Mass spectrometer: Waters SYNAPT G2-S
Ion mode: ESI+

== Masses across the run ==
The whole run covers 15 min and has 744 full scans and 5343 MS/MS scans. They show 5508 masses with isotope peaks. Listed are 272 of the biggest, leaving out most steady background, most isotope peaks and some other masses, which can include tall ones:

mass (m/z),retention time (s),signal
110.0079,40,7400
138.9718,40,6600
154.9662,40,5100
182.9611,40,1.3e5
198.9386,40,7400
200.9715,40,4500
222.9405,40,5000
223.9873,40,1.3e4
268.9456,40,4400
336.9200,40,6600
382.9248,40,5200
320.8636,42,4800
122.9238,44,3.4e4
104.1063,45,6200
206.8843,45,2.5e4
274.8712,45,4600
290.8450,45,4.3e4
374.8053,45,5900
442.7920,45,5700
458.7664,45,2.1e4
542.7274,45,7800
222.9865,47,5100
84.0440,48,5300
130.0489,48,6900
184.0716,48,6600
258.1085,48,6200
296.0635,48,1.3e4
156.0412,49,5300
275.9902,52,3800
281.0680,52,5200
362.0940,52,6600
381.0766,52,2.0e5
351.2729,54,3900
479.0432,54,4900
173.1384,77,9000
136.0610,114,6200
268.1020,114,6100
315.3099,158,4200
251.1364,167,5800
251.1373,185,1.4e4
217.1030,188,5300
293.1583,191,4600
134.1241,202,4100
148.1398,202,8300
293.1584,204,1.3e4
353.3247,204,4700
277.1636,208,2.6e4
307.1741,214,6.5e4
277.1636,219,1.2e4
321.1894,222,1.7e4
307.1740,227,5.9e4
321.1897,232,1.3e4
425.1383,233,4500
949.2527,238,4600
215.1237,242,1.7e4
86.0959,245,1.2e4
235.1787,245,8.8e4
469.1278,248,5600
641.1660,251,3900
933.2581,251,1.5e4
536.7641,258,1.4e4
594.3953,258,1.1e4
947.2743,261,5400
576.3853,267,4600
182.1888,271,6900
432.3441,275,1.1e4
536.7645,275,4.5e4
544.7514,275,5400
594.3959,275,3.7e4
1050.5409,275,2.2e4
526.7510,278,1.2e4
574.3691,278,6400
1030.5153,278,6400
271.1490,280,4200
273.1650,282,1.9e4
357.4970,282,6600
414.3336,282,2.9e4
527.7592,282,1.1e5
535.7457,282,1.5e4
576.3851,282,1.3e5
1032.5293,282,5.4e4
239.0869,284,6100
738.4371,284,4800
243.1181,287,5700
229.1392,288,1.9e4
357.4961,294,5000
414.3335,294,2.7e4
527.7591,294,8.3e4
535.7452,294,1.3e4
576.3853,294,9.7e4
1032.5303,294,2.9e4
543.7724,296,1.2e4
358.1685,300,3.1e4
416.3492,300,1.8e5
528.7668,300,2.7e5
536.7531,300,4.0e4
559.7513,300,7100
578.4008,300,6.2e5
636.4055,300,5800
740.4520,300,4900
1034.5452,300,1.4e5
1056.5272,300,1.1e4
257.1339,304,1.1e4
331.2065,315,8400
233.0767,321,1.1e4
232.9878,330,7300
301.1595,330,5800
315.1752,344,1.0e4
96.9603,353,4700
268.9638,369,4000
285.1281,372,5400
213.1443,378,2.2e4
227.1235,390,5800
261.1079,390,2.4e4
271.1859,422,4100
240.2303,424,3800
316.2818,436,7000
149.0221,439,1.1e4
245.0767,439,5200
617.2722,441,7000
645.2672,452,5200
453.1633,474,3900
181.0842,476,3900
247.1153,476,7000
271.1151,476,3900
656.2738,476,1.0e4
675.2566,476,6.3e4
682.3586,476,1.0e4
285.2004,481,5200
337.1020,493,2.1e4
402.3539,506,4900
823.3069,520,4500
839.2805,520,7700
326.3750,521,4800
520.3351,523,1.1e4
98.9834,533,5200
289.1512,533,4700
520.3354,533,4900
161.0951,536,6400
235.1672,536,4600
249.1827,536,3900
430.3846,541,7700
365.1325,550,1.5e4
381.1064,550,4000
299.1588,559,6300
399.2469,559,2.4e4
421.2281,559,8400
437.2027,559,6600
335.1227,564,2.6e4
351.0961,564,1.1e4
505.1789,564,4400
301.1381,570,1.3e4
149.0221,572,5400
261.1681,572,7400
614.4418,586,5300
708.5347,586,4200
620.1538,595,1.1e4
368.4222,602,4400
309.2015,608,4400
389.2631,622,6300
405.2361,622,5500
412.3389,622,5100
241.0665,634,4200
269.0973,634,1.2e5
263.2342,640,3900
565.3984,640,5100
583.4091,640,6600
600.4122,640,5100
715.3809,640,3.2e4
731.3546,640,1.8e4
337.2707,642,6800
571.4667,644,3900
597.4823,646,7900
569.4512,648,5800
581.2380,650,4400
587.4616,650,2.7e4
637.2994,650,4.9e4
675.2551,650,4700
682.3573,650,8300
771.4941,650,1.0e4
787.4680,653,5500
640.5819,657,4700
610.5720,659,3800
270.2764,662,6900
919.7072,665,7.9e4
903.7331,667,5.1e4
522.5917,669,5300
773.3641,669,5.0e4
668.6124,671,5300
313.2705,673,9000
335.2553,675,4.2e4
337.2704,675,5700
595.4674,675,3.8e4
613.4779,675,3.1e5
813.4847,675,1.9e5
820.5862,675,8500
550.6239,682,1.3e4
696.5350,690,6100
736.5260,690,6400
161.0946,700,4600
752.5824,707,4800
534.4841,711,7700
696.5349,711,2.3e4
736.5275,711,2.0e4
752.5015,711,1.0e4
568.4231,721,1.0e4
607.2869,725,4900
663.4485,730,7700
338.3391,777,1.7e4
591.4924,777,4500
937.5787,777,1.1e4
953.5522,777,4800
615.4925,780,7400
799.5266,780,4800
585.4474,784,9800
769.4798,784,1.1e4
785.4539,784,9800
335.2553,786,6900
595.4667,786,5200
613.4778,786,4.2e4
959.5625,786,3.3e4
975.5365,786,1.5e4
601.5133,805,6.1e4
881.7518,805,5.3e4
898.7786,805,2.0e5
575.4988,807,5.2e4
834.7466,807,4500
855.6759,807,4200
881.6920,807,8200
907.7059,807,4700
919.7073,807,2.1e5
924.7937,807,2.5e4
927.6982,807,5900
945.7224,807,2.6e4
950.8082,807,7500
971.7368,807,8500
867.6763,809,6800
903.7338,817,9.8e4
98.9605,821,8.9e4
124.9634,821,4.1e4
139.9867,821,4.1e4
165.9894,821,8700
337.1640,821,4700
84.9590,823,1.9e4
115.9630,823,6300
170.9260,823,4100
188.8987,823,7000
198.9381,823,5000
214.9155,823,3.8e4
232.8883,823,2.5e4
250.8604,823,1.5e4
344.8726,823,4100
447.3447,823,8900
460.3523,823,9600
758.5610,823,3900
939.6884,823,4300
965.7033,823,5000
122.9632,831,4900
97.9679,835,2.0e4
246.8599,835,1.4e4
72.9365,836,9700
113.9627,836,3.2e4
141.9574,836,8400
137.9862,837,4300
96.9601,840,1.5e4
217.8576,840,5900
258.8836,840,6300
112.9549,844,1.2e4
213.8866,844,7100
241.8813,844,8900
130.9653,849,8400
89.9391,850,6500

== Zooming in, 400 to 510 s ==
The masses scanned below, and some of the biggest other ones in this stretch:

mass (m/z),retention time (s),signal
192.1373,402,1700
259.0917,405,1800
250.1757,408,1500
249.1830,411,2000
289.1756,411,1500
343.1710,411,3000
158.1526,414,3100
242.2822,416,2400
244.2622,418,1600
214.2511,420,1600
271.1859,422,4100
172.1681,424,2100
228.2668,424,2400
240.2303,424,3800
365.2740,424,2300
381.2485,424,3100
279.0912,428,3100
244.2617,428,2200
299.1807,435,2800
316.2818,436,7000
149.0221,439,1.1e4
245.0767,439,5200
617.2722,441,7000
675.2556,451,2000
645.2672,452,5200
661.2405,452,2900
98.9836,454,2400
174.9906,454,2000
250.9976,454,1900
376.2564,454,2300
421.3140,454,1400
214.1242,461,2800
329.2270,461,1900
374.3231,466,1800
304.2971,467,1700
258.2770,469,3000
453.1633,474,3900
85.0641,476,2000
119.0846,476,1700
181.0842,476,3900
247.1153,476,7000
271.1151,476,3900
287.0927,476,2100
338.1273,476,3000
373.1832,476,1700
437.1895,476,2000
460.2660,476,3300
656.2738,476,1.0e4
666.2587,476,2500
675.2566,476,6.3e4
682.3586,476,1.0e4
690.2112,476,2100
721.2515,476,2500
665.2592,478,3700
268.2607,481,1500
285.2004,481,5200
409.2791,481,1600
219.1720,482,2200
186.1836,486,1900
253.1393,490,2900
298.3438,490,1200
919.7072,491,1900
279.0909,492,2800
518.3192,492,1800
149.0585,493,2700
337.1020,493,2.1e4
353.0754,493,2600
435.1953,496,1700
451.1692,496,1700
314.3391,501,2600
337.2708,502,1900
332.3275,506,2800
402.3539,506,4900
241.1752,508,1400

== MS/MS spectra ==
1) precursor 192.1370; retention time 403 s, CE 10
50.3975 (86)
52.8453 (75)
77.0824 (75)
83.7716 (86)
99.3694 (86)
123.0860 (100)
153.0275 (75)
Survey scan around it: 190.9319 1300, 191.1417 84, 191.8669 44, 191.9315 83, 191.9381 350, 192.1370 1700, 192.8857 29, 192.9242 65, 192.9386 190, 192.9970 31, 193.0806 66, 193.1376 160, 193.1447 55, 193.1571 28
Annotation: Ion formula probably C12H18NO+. A better scan would help confirm this. Much of the strong signal is not assigned to this ion.

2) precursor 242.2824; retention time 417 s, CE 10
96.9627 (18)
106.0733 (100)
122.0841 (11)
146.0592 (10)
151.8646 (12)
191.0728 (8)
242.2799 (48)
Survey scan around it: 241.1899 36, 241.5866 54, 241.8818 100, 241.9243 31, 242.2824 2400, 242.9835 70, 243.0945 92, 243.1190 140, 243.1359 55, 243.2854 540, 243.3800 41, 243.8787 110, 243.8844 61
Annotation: Ion formula probably C16H36N+. Much of the strong signal is not assigned to this ion.

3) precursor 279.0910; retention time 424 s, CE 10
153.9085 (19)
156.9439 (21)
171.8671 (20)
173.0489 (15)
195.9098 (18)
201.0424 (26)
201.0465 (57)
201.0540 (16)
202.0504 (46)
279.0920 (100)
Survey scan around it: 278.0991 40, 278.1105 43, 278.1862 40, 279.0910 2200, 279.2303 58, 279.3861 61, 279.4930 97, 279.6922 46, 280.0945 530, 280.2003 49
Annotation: Ion formula C18H16OP+; adduct and structure open. A better scan would help confirm this. Much of the strong signal is not assigned to this ion.

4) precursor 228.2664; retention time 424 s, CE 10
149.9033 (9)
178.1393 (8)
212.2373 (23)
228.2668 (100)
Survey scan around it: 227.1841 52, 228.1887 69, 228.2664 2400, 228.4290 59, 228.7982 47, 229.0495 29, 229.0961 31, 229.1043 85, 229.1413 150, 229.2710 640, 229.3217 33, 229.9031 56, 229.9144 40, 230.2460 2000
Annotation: Ion formula C15H34N+; adduct and structure open. Estimated probability 1.00. Likely class: Organonitrogen compounds.
Peak formulas, by exact mass:
212.2373 C14H30N+ (loss of CH4)
228.2668 C15H34N+ precursor

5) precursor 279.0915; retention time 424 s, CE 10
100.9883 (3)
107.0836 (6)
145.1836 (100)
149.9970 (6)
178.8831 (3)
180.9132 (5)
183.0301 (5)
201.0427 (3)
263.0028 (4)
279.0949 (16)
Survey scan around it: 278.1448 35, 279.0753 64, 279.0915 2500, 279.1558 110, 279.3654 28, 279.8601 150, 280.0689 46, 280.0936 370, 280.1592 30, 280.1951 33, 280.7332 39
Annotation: Ion formula C18H16OP+; adduct and structure open. A better scan would help confirm this. Much of the strong signal is not assigned to this ion.

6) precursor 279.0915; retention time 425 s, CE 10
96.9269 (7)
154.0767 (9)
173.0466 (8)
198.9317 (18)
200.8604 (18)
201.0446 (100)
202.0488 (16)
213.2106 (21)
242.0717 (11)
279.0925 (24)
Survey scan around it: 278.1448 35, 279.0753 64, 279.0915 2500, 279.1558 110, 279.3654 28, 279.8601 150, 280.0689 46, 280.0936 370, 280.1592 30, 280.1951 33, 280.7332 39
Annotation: Best structure, with high confidence: Triphenylphosphine oxide, O=P(c1ccccc1)(c1ccccc1)c1ccccc1 (C18H15OP, [M+H]+). Estimated probability 1.00. Likely class: Benzene and substituted derivatives.
Peak formulas, by exact mass:
201.0446 C12H10OP+ from *P(=O)(c1ccccc1)c1ccccc1
279.0925 C18H16OP+ precursor
Possible structures for C18H15OP [M+H]+ (probability):
Triphenylphosphine oxide, O=P(c1ccccc1)(c1ccccc1)c1ccccc1, p=100%
something else, p=0%

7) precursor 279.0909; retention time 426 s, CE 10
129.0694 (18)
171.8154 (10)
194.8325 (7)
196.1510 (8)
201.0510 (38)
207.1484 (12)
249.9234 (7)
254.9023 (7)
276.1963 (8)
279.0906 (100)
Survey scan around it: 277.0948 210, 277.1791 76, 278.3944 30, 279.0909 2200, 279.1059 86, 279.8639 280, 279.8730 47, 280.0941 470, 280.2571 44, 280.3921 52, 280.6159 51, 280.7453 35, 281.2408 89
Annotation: Ion formula probably C18H16OP+.

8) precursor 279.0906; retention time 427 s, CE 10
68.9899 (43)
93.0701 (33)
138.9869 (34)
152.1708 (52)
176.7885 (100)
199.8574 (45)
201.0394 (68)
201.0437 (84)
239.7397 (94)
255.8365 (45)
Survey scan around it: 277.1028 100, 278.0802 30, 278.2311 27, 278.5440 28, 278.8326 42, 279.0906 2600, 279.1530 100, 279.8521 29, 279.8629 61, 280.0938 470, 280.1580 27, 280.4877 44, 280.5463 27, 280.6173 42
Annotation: Mass differences fit C6H6 to 201.0437. Formula: undetermined. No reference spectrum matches.

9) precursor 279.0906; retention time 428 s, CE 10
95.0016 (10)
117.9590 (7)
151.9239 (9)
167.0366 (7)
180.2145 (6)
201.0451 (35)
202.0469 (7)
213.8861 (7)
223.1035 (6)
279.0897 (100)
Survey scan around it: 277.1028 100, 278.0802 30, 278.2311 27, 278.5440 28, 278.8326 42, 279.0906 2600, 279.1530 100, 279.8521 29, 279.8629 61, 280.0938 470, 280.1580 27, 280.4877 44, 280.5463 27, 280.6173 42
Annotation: Mass differences fit C6H6 to 201.0451. Formula: undetermined. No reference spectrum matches.

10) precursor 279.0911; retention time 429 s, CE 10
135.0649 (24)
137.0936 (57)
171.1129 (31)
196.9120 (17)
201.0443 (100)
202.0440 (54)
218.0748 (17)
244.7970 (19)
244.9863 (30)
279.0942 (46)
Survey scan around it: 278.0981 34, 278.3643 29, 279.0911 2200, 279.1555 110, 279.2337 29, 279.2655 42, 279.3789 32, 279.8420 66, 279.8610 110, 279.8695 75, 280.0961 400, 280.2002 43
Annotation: [M+H]+ of C18H15OP; best candidate, uncertain: Triphenylphosphine oxide, O=P(c1ccccc1)(c1ccccc1)c1ccccc1. Much of the strong signal is not assigned to this ion.

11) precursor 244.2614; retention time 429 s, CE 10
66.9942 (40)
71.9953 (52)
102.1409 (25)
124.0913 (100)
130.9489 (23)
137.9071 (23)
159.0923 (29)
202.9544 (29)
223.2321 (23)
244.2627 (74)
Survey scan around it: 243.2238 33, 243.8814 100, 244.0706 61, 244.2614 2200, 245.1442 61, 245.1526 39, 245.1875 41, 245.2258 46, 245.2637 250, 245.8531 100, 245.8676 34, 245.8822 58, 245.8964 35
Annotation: Ion formula probably C15H34NO+. Much of the strong signal is not assigned to this ion.

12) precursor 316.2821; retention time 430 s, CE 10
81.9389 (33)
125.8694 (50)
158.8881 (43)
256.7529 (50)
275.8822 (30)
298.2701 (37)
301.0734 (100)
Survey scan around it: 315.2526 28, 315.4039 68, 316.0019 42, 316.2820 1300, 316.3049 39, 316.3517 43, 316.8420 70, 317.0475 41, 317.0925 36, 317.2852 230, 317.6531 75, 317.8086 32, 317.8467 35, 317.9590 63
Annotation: Ion formula probably C18H38NO3+. Much of the strong signal is not assigned to this ion.

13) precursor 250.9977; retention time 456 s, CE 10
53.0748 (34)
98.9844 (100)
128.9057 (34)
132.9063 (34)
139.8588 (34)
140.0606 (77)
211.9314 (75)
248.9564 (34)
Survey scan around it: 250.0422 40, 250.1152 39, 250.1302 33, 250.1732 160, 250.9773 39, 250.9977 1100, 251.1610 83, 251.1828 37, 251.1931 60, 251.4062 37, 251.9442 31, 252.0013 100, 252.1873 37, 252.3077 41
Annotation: Ion formula probably C6H14Cl2O4P+.

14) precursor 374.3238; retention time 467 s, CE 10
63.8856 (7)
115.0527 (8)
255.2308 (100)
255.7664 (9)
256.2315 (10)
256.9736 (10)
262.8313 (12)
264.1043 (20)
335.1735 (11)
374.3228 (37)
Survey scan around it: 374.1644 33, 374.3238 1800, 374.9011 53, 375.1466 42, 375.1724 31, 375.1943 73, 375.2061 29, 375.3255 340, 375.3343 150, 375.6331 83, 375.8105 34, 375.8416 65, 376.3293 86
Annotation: Tentative formulas, best first: C21H44NO4+, score 0.34. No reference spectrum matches.

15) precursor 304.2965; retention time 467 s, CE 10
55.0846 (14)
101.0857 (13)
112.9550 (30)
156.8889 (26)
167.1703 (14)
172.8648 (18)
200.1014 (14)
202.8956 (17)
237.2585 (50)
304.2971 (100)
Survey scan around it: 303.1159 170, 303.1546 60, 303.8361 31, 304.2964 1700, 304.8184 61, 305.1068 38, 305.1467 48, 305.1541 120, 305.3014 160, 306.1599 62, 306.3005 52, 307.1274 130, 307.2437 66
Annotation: Ion formula probably C21H38N+. A better scan would help confirm this.

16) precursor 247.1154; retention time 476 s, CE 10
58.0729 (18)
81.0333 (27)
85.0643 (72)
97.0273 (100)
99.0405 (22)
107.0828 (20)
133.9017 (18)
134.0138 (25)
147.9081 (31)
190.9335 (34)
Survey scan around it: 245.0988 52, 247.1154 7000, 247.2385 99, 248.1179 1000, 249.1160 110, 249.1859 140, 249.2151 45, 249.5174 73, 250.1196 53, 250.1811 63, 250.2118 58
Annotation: Ion formula C11H19O6+; adduct and structure open. A better scan would help confirm this.

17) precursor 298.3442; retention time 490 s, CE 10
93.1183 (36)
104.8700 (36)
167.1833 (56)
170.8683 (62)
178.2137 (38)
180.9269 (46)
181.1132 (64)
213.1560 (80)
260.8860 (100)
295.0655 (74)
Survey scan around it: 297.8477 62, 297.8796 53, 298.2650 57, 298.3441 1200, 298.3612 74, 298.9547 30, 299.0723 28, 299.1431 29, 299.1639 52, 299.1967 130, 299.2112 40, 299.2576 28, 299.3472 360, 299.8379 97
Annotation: Ion formula probably C20H44N+. A better scan would help confirm this. Much of the strong signal is not assigned to this ion.

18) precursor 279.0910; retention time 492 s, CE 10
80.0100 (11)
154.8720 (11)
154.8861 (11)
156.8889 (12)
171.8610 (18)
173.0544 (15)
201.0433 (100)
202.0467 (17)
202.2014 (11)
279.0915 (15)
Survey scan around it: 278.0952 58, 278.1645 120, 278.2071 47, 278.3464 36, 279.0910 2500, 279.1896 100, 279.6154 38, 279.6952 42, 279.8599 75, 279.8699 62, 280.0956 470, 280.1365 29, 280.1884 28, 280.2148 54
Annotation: Ion formula C18H16OP+; adduct and structure open. A better scan would help confirm this. Much of the strong signal is not assigned to this ion.

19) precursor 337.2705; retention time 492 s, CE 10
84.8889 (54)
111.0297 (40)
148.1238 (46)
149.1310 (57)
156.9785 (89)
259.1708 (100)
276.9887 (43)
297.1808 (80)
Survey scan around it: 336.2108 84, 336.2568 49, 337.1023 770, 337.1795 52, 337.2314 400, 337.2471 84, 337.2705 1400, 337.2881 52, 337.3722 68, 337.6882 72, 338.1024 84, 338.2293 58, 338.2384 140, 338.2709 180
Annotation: Ion formula probably C21H37O3+. A better scan would help confirm this. The spectrum may be mixed.

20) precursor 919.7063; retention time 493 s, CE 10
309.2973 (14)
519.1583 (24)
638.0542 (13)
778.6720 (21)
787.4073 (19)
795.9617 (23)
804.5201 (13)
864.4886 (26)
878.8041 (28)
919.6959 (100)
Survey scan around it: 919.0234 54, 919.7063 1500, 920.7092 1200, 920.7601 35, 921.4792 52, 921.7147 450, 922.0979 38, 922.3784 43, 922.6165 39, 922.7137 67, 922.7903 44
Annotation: Ion formula probably C57H100KO6+. Another ion of the same compound would help confirm this. Much of the strong signal is not assigned to this ion.

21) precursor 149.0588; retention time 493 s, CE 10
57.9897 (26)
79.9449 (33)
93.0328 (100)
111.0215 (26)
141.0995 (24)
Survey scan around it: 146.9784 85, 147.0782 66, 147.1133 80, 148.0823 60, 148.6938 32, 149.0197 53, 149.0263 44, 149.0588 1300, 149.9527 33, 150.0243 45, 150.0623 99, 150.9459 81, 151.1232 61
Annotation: Ion formula probably C9H9O2+.

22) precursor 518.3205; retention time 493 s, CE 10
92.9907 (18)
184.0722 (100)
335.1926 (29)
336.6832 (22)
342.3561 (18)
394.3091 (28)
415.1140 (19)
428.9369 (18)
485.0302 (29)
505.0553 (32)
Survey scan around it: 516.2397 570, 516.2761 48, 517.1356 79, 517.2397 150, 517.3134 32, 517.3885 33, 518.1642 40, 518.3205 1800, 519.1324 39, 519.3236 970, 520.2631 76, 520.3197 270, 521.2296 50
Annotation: Tentatively the lipid LPC 18:3 (C26H48NO7P, [M+H]+).

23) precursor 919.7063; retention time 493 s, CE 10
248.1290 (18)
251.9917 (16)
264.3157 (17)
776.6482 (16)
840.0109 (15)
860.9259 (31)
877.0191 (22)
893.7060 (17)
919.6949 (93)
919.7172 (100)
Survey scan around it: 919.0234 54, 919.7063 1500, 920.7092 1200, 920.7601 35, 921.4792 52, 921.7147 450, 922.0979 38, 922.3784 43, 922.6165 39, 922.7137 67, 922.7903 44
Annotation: Ion formula probably C57H100KO6+. Another ion of the same compound would help confirm this.

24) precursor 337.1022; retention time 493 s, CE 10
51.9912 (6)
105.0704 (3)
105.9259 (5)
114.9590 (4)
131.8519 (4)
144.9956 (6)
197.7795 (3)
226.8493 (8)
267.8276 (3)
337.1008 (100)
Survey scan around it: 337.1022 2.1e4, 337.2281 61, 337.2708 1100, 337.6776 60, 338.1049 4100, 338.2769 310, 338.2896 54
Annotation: Formula: undetermined. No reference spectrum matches.

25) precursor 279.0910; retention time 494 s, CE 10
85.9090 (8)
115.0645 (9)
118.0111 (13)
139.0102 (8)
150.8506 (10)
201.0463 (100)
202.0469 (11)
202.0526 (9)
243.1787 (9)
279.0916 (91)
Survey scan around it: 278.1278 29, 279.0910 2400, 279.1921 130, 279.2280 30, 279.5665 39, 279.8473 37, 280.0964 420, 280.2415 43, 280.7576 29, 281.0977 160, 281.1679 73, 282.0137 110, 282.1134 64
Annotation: [M+H]+ of C18H15OP, probably Triphenylphosphine oxide, O=P(c1ccccc1)(c1ccccc1)c1ccccc1. Estimated probability 0.87. Likely class: Benzene and substituted derivatives.
Peak formulas, by exact mass:
201.0463 C12H10OP+ from *P(=O)(c1ccccc1)c1ccccc1
279.0916 C18H16OP+ precursor
Possible structures for C18H15OP [M+H]+ (probability):
Triphenylphosphine oxide, O=P(c1ccccc1)(c1ccccc1)c1ccccc1, p=87%
something else, p=13%

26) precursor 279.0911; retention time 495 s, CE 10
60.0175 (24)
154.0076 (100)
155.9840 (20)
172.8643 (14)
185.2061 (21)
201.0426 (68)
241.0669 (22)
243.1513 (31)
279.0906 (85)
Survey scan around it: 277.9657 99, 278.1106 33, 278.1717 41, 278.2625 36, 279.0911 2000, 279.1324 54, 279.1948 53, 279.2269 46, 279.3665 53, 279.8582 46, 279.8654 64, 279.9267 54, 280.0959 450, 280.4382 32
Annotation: Ion formula probably C18H16OP+. A better scan would help confirm this. Much of the strong signal is not assigned to this ion.

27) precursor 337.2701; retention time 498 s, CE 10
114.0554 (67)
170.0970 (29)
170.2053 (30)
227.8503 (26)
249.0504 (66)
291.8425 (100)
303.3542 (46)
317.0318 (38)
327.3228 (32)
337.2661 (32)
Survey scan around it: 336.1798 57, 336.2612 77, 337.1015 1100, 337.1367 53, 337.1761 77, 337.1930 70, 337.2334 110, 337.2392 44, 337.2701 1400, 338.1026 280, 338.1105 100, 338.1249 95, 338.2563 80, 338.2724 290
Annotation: Ion formula probably C21H37O3+. A better scan would help confirm this. Much of the strong signal is not assigned to this ion. The spectrum may be mixed.

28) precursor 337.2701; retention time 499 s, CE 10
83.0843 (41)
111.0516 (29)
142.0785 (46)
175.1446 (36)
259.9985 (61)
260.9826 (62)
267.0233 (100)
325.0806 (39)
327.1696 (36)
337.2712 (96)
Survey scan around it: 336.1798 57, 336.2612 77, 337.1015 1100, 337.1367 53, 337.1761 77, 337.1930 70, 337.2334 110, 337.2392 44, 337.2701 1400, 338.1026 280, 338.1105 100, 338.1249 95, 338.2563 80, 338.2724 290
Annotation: Ion formula probably C21H37O3+. A better scan would help confirm this. Much of the strong signal is not assigned to this ion. The spectrum may be mixed.

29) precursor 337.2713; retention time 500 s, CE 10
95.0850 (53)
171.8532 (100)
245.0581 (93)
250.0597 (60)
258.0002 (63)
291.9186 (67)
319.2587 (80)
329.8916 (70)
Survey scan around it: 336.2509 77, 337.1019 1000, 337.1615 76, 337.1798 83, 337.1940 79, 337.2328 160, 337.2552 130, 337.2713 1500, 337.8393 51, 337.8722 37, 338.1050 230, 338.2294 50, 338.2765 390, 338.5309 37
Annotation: Ion formula probably C21H37O3+. Much of the strong signal is not assigned to this ion. The spectrum may be mixed.

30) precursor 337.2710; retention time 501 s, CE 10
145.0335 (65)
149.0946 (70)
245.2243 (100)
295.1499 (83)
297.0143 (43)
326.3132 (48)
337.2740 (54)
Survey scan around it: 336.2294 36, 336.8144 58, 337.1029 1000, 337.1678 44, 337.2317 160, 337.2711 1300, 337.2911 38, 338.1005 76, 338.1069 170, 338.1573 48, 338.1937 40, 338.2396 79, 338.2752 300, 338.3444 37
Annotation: Tentatively the lipid MG 18:2 (C21H38O4, [M+H-H2O]+). The spectrum may be mixed.

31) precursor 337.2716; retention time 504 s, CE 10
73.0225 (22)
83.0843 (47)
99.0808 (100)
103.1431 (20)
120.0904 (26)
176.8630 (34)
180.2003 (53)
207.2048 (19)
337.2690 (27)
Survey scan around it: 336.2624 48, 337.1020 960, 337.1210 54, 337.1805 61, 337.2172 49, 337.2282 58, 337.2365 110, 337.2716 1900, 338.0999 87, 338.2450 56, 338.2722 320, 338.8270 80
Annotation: Ion formula probably C21H37O3+. A better scan would help confirm this.

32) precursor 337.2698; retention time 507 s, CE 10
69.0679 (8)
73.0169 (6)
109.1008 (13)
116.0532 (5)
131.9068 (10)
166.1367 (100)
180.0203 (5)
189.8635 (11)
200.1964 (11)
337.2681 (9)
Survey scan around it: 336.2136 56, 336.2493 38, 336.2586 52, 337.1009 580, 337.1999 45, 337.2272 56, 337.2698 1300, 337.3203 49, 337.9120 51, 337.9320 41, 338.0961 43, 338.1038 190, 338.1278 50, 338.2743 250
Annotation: Ion formula probably C21H37O3+. A better scan would help confirm this.

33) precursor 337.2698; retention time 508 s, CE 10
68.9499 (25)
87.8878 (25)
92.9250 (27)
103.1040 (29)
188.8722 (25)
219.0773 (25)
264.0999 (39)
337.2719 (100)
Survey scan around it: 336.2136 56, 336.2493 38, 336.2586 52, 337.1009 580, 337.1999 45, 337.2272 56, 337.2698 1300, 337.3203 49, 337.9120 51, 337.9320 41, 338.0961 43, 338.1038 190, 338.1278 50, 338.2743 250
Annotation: Ion formula probably C21H37O3+. A better scan would help confirm this. Much of the strong signal is not assigned to this ion.

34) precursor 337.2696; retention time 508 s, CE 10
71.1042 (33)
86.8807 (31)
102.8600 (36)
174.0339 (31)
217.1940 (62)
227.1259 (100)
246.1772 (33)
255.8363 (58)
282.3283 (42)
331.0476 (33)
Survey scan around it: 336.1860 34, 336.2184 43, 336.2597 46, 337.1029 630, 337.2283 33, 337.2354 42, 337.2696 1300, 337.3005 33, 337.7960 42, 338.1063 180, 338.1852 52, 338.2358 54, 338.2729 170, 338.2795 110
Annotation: Ion formula probably C21H37O3+. A better scan would help confirm this. Much of the strong signal is not assigned to this ion.

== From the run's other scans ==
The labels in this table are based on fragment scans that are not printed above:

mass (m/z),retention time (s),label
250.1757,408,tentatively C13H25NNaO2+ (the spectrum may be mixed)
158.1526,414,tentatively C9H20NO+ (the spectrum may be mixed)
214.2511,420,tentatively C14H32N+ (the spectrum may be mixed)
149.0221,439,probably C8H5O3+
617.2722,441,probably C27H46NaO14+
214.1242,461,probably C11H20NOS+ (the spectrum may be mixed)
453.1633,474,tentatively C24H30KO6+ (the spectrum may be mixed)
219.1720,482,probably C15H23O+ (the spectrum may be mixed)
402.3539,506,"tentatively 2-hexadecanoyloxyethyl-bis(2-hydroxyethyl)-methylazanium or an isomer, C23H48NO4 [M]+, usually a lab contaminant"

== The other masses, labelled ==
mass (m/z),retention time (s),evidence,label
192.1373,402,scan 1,tentatively C12H18NO+ (the spectrum may be mixed)
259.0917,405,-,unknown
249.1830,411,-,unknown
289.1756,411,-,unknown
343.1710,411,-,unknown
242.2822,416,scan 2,tentatively C16H36N+ (the spectrum may be mixed)
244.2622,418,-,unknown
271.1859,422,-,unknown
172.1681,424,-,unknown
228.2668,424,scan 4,C15H34N+
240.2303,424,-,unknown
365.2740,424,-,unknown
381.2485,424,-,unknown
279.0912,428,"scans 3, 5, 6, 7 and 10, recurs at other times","Triphenylphosphine oxide, C18H15OP [M+H]+, usually a lab contaminant (perhaps background, or a peak's tail)"
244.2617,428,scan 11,tentatively C15H34NO+ (the spectrum may be mixed)
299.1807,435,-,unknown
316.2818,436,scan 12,tentatively C18H38NO3+ (the spectrum may be mixed)
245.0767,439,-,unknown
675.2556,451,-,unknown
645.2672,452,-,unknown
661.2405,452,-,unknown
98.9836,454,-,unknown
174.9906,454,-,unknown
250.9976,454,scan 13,tentatively C6H14Cl2O4P+
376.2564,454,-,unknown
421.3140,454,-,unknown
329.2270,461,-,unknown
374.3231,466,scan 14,unknown
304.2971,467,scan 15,tentatively C21H38N+
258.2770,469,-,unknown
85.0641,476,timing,probably an in-source fragment of the molecule that gives 247.1153 (C11H19O6+)
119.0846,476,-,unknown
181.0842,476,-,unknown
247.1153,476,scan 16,probably C11H19O6+
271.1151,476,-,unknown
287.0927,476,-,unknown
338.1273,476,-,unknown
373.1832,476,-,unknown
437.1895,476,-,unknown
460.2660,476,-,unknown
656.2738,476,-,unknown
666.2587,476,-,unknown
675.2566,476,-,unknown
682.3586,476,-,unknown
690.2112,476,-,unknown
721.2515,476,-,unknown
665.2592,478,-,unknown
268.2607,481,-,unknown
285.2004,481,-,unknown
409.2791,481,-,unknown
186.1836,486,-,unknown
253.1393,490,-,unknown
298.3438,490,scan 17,tentatively C20H44N+ (the spectrum may be mixed)
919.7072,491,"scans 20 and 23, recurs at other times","tentatively C57H100KO6+ (the spectrum may be mixed) (perhaps background, or a peak's tail)"
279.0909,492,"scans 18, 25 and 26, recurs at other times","likely Triphenylphosphine oxide, C18H15OP [M+H]+, usually a lab contaminant (perhaps background, or a peak's tail)"
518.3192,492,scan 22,"tentatively LPC 18:3, C26H48NO7P [M+H]+"
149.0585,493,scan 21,tentatively C9H9O2+
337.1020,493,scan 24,unknown
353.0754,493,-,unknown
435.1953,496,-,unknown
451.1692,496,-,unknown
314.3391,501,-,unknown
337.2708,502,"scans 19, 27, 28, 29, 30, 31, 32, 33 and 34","tentatively MG 18:2, C21H38O4 [M+H-H2O]+ (the spectrum may be mixed)"
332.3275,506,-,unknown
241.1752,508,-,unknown